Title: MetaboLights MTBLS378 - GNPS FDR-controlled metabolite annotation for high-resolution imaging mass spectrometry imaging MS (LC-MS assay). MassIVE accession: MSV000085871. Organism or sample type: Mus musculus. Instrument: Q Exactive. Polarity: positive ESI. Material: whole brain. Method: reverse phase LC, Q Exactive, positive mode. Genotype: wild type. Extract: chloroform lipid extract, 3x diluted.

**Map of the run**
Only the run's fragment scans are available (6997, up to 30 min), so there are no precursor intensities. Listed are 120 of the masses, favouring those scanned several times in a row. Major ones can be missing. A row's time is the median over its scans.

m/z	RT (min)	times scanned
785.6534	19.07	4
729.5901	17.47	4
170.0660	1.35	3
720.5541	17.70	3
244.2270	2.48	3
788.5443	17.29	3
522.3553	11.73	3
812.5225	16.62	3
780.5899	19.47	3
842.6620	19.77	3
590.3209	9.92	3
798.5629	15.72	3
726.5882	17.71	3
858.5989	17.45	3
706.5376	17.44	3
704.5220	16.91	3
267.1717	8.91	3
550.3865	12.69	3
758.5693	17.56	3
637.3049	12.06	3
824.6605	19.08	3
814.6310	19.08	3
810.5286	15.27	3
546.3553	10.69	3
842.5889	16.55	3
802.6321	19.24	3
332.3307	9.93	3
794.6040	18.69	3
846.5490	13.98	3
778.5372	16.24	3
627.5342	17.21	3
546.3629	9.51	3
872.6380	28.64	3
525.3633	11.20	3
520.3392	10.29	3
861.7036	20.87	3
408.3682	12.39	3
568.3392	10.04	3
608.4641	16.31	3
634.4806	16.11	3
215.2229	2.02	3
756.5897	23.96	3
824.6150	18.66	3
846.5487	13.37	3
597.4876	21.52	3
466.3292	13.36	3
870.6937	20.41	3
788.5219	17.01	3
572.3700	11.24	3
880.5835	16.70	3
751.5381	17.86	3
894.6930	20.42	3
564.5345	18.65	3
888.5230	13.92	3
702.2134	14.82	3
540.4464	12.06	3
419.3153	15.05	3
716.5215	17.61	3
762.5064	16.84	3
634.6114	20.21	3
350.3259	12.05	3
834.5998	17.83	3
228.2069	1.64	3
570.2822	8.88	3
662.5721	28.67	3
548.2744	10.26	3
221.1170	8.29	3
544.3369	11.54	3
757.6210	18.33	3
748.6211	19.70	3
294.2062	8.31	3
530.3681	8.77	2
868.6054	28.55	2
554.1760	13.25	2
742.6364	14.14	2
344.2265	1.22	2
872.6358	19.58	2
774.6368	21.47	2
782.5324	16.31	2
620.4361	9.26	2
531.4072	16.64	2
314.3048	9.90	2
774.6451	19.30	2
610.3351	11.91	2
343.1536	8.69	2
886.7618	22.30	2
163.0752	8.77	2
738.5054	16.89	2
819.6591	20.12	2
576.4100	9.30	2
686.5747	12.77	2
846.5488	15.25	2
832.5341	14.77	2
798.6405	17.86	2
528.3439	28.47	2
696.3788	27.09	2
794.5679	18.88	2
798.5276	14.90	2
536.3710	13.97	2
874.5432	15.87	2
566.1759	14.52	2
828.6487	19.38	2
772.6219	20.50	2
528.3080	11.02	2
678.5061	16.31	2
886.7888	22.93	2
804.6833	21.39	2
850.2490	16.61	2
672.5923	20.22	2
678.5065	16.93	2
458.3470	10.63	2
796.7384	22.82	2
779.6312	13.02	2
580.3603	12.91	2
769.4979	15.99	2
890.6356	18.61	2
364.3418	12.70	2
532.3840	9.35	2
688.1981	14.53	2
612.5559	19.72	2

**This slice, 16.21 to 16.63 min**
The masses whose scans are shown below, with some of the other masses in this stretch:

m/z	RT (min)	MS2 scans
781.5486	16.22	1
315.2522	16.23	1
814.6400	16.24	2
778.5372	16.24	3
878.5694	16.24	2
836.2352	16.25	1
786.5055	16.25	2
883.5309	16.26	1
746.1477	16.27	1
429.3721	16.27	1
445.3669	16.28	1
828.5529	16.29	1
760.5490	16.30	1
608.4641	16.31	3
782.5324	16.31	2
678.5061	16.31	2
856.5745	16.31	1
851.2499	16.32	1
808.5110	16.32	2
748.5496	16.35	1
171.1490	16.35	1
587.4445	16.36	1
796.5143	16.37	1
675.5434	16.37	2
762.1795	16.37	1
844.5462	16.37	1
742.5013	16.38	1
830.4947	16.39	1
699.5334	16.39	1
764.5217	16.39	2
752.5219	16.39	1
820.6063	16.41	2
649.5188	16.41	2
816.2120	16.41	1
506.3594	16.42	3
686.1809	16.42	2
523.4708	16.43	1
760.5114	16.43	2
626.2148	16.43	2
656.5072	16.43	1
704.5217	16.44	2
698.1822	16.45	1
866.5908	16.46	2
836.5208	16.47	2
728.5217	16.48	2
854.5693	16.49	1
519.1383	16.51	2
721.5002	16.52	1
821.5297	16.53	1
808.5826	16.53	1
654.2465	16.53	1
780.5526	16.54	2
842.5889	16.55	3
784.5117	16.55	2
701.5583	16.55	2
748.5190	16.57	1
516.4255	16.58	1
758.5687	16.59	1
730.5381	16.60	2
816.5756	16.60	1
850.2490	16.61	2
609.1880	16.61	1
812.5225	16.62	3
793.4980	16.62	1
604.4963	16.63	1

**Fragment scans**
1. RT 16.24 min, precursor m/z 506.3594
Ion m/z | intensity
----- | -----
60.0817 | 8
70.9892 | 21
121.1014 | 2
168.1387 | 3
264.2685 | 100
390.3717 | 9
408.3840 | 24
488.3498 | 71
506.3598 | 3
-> The ion is C26H53NO6P+.

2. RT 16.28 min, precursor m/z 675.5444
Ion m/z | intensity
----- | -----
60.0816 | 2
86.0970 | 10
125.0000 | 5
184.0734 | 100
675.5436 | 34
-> Level 3: SM 32:1;O2 | C37H75N2O6P | [M+H]+.
Peak formulas, by exact mass:
- 86.0970: C5H12N+
- 125.0000: C2H6O4P+
- 675.5436: precursor

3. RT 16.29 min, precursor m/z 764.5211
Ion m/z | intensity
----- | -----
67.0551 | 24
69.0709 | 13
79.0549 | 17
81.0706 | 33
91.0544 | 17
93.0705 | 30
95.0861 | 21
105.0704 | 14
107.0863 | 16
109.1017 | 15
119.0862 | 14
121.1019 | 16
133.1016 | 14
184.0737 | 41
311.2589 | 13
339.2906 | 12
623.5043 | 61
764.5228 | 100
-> The ion is C43H75NO8P+. Class: Glycerophospholipids.
Peak formulas, by exact mass:
- 67.0551: C5H7+
- 69.0709: C5H9+
- 79.0549: C6H7+
- 81.0706: C6H9+
- 91.0544: C7H7+
- 93.0705: C7H9+
- 95.0861: C7H11+
- 105.0704: C8H9+
- 107.0863: C8H11+
- 109.1017: C8H13+
- 119.0862: C9H11+
- 121.1019: C9H13+
- 133.1016: C10H13+
- 311.2589: C19H35O3+
- 339.2906: C21H39O3+
- 764.5228: precursor

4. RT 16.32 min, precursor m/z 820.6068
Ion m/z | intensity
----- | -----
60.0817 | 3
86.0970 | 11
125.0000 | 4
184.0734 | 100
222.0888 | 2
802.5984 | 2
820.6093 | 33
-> Best ion formula, uncertain: C44H87NO10P+. Another ion of the same compound would help confirm this.
Peak formulas, by exact mass:
- 86.0970: C5H12N+
- 125.0000: C2H6O4P+
- 820.6093: precursor

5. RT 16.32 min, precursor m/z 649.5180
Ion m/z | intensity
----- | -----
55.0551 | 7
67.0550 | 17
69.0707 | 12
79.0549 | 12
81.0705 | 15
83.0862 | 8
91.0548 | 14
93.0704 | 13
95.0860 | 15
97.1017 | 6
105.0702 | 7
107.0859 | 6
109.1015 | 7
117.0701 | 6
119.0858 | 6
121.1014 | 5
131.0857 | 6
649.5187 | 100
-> Likely formula C43H70O5 ([M+H-H2O]+, ion C43H69O4+).
Peak formulas, by exact mass:
- 55.0551: C4H7+
- 67.0550: C5H7+
- 69.0707: C5H9+
- 79.0549: C6H7+
- 81.0705: C6H9+
- 83.0862: C6H11+
- 91.0548: C7H7+
- 93.0704: C7H9+
- 95.0860: C7H11+
- 97.1017: C7H13+
- 105.0702: C8H9+
- 107.0859: C8H11+
- 109.1015: C8H13+
- 117.0701: C9H9+
- 119.0858: C9H11+
- 121.1014: C9H13+
- 131.0857: C10H11+
- 649.5187: precursor

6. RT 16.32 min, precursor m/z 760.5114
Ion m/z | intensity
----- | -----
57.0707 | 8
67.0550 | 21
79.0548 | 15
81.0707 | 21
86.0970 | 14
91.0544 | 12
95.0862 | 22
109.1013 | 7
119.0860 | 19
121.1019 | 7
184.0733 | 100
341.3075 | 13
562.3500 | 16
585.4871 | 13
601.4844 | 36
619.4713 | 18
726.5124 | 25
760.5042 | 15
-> Likely formula C40H74NO10P ([M+H]+, ion C40H75NO10P+).
Peak formulas, by exact mass:
- 57.0707: C4H9+
- 67.0550: C5H7+
- 79.0548: C6H7+
- 81.0707: C6H9+
- 86.0970: C5H12N+
- 91.0544: C7H7+
- 95.0862: C7H11+
- 109.1013: C8H13+
- 119.0860: C9H11+
- 121.1019: C9H13+
- 341.3075: C21H41O3+
- 601.4844: C38H65O5+
- 619.4713: C34H68O7P+

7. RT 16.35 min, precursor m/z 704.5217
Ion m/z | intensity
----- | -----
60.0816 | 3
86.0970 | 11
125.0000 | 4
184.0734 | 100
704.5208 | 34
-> Lipid: PC 30:1 (C38H74NO8P, [M+H]+).
Peak formulas, by exact mass:
- 86.0970: C5H12N+
- 125.0000: C2H6O4P+
- 704.5208: precursor

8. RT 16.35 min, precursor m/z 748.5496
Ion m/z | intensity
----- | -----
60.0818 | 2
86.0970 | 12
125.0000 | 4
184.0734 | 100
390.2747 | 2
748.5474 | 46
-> Probably PC 32:1;O, C40H78NO9P, as [M+H]+.
Peak formulas, by exact mass:
- 86.0970: C5H12N+
- 125.0000: C2H6O4P+
- 748.5474: precursor

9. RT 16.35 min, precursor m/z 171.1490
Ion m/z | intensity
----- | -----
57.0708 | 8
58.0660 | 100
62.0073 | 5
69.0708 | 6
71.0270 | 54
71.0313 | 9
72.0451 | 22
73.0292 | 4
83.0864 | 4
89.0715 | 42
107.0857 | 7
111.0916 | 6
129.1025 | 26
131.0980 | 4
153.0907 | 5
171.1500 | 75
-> The ion is C9H19N2O+.
Peak formulas, by exact mass:
- 57.0708: C4H9+
- 58.0660: C3H8N+
- 69.0708: C5H9+
- 72.0451: C3H6NO+ (C6H13N lost)
- 83.0864: C6H11+ (C3H8N2O lost)
- 89.0715: C3H9N2O+ (C6H10 lost)
- 107.0857: C8H11+
- 111.0916: C6H11N2+ (C3H8O lost)
- 129.1025: C6H13N2O+ (C3H6 lost)
- 171.1500: precursor

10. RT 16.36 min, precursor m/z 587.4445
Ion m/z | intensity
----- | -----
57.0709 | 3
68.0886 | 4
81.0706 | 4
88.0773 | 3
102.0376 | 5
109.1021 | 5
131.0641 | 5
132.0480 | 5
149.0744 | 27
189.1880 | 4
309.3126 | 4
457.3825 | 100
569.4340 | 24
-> Candidate ion formulas, none certain: C32H63N2O5S+ 0.22.

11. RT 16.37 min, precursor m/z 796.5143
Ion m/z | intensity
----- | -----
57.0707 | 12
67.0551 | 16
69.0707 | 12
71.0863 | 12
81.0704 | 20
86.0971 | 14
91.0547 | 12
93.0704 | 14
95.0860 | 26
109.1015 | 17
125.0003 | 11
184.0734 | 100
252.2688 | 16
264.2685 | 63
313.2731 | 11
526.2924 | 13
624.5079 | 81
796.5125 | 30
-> Small ions: 109.1015 C8H13+, 95.0860 C7H11+, 93.0704 C7H9+, 91.0547 C7H7+, 86.0971 C5H12N+, 81.0704 C6H9+, 71.0863 C5H11+, 69.0707 C5H9+, 67.0551 C5H7+, 57.0707 C4H9+.

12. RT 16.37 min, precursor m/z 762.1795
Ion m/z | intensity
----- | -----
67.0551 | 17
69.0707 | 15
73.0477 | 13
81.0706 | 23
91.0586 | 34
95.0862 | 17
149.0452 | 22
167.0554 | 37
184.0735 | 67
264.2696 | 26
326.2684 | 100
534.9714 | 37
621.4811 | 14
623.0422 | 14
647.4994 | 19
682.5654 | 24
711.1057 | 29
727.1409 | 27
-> Small ions: 149.0452 C5H9O5+, 95.0862 C7H11+, 81.0706 C6H9+, 69.0707 C5H9+, 67.0551 C5H7+.

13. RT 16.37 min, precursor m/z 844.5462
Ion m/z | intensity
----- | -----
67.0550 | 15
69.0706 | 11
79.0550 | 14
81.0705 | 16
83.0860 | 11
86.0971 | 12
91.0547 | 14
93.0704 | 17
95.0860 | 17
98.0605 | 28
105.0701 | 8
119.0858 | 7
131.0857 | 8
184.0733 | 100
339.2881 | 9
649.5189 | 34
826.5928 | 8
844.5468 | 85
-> Best ion formula, uncertain: C46H80NNaO9P+. Another ion of the same compound would help confirm this.
Peak formulas, by exact mass:
- 67.0550: C5H7+
- 69.0706: C5H9+
- 79.0550: C6H7+
- 81.0705: C6H9+
- 83.0860: C6H11+
- 86.0971: C5H12N+
- 91.0547: C7H7+
- 93.0704: C7H9+
- 95.0860: C7H11+
- 98.0605: C5H8NO+
- 105.0701: C8H9+
- 119.0858: C9H11+
- 131.0857: C10H11+
- 339.2881: C19H40NaO3+
- 844.5468: precursor

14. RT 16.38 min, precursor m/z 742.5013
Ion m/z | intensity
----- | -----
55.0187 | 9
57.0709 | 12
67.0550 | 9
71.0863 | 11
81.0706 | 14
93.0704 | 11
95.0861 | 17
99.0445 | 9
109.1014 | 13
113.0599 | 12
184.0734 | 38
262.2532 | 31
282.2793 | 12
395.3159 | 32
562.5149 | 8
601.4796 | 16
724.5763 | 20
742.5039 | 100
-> Best ion formula, uncertain: C40H73NO9P+.
Peak formulas, by exact mass:
- 55.0187: C3H3O+
- 57.0709: C4H9+
- 67.0550: C5H7+
- 71.0863: C5H11+
- 81.0706: C6H9+
- 93.0704: C7H9+
- 95.0861: C7H11+
- 99.0445: C5H7O2+
- 109.1014: C8H13+
- 113.0599: C6H9O2+
- 262.2532: C18H32N+
- 282.2793: C18H36NO+
- 395.3159: C24H43O4+
- 742.5039: precursor

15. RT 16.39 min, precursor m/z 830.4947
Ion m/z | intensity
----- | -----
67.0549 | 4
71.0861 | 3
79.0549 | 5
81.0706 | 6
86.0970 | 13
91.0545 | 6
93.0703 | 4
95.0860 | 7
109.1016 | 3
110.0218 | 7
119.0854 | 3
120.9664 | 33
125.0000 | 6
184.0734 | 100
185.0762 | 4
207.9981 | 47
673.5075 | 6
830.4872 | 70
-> Small ions: 95.0860 C7H11+, 91.0545 C7H7+, 86.0970 C5H12N+, 81.0706 C6H9+.

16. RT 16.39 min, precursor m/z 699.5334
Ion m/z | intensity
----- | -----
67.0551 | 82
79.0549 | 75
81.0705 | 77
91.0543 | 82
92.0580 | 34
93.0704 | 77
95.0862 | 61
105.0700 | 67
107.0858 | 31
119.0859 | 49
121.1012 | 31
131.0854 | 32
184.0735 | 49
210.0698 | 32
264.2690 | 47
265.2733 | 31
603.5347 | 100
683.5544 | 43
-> Small ions: 121.1012 C9H13+, 119.0859 C9H11+, 107.0858 C8H11+, 105.0700 C8H9+, 95.0862 C7H11+, 93.0704 C7H9+, 91.0543 C7H7+, 81.0705 C6H9+, 79.0549 C6H7+, 67.0551 C5H7+. Possible markers: 91.0543 (benzyl or tropylium).

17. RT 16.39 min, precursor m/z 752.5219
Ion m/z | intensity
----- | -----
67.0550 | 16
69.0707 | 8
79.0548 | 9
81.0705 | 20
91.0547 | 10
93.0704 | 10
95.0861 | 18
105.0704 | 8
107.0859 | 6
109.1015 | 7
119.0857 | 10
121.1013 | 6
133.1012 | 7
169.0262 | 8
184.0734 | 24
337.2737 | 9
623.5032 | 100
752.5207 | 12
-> Best ion formula, uncertain: C42H75NO8P+.

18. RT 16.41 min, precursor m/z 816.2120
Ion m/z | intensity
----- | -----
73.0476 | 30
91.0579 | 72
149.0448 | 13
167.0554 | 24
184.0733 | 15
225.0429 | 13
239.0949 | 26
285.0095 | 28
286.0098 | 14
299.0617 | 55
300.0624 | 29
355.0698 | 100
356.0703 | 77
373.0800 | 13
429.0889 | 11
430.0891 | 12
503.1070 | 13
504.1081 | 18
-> Reads as siloxane background ion.

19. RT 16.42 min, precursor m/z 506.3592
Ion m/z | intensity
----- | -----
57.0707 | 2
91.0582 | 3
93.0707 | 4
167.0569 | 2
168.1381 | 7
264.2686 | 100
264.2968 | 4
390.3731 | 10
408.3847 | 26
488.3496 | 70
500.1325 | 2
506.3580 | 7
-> Probably CerP 26:1;O2, C26H52NO6P, as [M+H]+.
Peak formulas, by exact mass:
- 168.1381: C10H18NO+
- 264.2686: C18H34N+
- 408.3847: C26H50NO2+ (H3PO4 lost)
- 506.3580: precursor

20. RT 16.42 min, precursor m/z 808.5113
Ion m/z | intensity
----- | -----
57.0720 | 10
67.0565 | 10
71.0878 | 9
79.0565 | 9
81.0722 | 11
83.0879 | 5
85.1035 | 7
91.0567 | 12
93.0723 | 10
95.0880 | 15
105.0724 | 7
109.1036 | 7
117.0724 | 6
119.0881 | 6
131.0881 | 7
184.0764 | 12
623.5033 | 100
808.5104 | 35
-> phosphatidylserine; PS 38:6; C44H74NO10P; [M+H]+.

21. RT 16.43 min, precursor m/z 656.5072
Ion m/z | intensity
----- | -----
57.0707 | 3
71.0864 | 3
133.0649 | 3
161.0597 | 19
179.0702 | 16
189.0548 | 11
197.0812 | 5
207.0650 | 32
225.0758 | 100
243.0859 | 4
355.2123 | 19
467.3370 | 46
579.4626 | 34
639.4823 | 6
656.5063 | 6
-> Likely formula C37H66O8 ([M+NH4]+, ion C37H70NO8+). Class: Carboxylic acids and derivatives.
Peak formulas, by exact mass:
- 161.0597: C10H9O2+
- 179.0702: C10H11O3+
- 189.0548: C11H9O3+
- 197.0812: C10H13O4+
- 225.0758: C11H13O5+
- 355.2123: C19H31O6+
- 467.3370: C27H47O6+
- 579.4626: C35H63O6+ (C2H7NO2 lost)
- 656.5063: precursor

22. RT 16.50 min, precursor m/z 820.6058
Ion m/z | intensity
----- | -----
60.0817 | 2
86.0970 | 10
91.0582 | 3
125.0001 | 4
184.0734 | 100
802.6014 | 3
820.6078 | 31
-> Best ion formula, uncertain: C44H87NO10P+. Another ion of the same compound would help confirm this.
Peak formulas, by exact mass:
- 86.0970: C5H12N+
- 820.6078: precursor

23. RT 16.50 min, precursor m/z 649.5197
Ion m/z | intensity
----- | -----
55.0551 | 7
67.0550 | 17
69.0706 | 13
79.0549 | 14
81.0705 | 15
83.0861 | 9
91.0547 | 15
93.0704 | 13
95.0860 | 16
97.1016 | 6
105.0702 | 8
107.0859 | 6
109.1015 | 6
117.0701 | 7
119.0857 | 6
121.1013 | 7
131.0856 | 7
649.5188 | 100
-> Likely formula C43H70O5 ([M+H-H2O]+, ion C43H69O4+). Class: Glycerolipids.
Peak formulas, by exact mass:
- 55.0551: C4H7+
- 67.0550: C5H7+
- 69.0706: C5H9+
- 79.0549: C6H7+
- 81.0705: C6H9+
- 83.0861: C6H11+
- 91.0547: C7H7+
- 93.0704: C7H9+
- 95.0860: C7H11+
- 97.1016: C7H13+
- 105.0702: C8H9+
- 107.0859: C8H11+
- 109.1015: C8H13+
- 117.0701: C9H9+
- 119.0857: C9H11+
- 121.1013: C9H13+
- 131.0856: C10H11+
- 649.5188: precursor

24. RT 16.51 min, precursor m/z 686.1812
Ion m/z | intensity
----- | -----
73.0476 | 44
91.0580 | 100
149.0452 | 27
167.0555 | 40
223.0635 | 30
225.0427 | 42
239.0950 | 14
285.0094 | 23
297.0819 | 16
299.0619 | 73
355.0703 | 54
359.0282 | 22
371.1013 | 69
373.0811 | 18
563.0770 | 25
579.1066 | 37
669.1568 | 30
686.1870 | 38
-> Neutral losses: NH3 to 669.1568. Small ions: 149.0452 C5H9O5+.

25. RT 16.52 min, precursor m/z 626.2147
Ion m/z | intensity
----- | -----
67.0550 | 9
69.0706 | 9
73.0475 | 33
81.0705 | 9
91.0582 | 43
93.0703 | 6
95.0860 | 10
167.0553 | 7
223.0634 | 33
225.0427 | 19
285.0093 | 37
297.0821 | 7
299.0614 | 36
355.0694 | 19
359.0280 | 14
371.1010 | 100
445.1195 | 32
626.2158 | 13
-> Reads as siloxane background ion.

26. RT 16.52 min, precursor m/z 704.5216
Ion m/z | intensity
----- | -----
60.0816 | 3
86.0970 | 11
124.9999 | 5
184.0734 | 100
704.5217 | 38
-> [M+H]+ of PC 30:1, C38H74NO8P (rule-based lipid annotation). Sum composition; the individual chains are not resolved.
Peak formulas, by exact mass:
- 86.0970: C5H12N+
- 124.9999: C2H6O4P+
- 704.5217: precursor

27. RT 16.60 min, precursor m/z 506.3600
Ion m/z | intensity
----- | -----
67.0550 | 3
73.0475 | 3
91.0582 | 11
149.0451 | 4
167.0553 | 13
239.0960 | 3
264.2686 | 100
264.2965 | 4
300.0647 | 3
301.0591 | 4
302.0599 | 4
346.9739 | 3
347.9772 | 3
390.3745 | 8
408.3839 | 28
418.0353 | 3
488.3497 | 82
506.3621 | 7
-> Probably CerP 26:1;O2, C26H52NO6P, as [M+H]+.
Peak formulas, by exact mass:
- 264.2686: C18H34N+
- 408.3839: C26H50NO2+ (H3PO4 lost)
- 506.3621: precursor

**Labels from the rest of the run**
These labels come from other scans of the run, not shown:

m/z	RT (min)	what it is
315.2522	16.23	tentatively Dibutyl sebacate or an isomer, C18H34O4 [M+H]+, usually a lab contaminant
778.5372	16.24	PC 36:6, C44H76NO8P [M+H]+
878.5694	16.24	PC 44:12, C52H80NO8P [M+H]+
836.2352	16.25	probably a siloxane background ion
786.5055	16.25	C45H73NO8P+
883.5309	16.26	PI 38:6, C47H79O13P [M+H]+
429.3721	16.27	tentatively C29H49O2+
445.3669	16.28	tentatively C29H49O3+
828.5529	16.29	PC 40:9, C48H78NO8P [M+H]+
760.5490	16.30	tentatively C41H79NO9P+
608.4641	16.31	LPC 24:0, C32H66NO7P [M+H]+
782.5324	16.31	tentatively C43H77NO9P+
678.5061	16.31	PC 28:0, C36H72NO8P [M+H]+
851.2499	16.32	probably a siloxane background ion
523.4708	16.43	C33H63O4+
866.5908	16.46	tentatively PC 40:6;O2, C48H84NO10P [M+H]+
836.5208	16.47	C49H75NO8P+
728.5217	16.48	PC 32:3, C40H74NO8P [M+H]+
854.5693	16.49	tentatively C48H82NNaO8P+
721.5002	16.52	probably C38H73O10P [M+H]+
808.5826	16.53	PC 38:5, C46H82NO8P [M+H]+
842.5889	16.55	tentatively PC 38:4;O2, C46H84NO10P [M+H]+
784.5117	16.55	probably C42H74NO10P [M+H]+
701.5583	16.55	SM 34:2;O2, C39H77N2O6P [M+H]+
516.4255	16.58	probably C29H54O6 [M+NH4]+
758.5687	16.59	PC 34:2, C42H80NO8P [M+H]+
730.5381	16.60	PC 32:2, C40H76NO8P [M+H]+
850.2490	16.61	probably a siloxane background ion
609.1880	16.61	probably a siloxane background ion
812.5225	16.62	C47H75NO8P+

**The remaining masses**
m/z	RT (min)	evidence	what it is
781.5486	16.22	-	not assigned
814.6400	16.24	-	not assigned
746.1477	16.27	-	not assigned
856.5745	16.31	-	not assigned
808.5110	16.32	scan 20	PS 38:6, C44H74NO10P [M+H]+
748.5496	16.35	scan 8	likely PC 32:1;O, C40H78NO9P [M+H]+
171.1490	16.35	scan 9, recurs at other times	C9H19N2O+ (perhaps background, or a peak's tail)
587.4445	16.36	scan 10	not assigned
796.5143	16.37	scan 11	not assigned
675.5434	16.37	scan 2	SM 32:1;O2, C37H75N2O6P [M+H]+
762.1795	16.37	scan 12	not assigned
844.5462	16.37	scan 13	tentatively C46H80NNaO9P+
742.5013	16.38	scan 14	tentatively C40H73NO9P+
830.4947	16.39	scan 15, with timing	probably [M+Na]+ of the molecule that gives 808.5110 (PS 38:6)
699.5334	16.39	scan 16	not assigned
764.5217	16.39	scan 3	C43H75NO8P+
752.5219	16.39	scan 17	tentatively C42H75NO8P+
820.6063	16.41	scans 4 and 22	tentatively C44H87NO10P+
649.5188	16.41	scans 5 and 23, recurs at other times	probably C43H70O5 [M+H-H2O]+ (perhaps background, or a peak's tail)
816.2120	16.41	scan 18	probably a siloxane background ion
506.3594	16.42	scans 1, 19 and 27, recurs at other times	likely CerP 26:1;O2, C26H52NO6P [M+H]+, often an added standard (perhaps background, or a peak's tail)
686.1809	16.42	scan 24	not assigned
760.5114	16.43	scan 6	probably C40H74NO10P [M+H]+
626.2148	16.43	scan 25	probably a siloxane background ion
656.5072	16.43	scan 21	probably C37H66O8 [M+NH4]+
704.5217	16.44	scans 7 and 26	PC 30:1, C38H74NO8P [M+H]+
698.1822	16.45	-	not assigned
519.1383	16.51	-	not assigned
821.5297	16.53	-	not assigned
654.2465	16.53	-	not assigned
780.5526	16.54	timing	probably [M+Na]+ of the molecule that gives 758.5687 (PC 34:2)
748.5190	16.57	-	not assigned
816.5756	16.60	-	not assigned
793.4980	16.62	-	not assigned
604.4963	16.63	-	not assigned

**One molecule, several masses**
- At 16.32 min, 2 masses probably come from one molecule, PS 38:6 (C44H74NO10P): 808.5110 [M+H]+ and 830.4947 [M+Na]+.
- At 16.59 min, 2 masses probably come from one molecule, PC 34:2 (C42H80NO8P): 758.5687 [M+H]+ and 780.5526 [M+Na]+.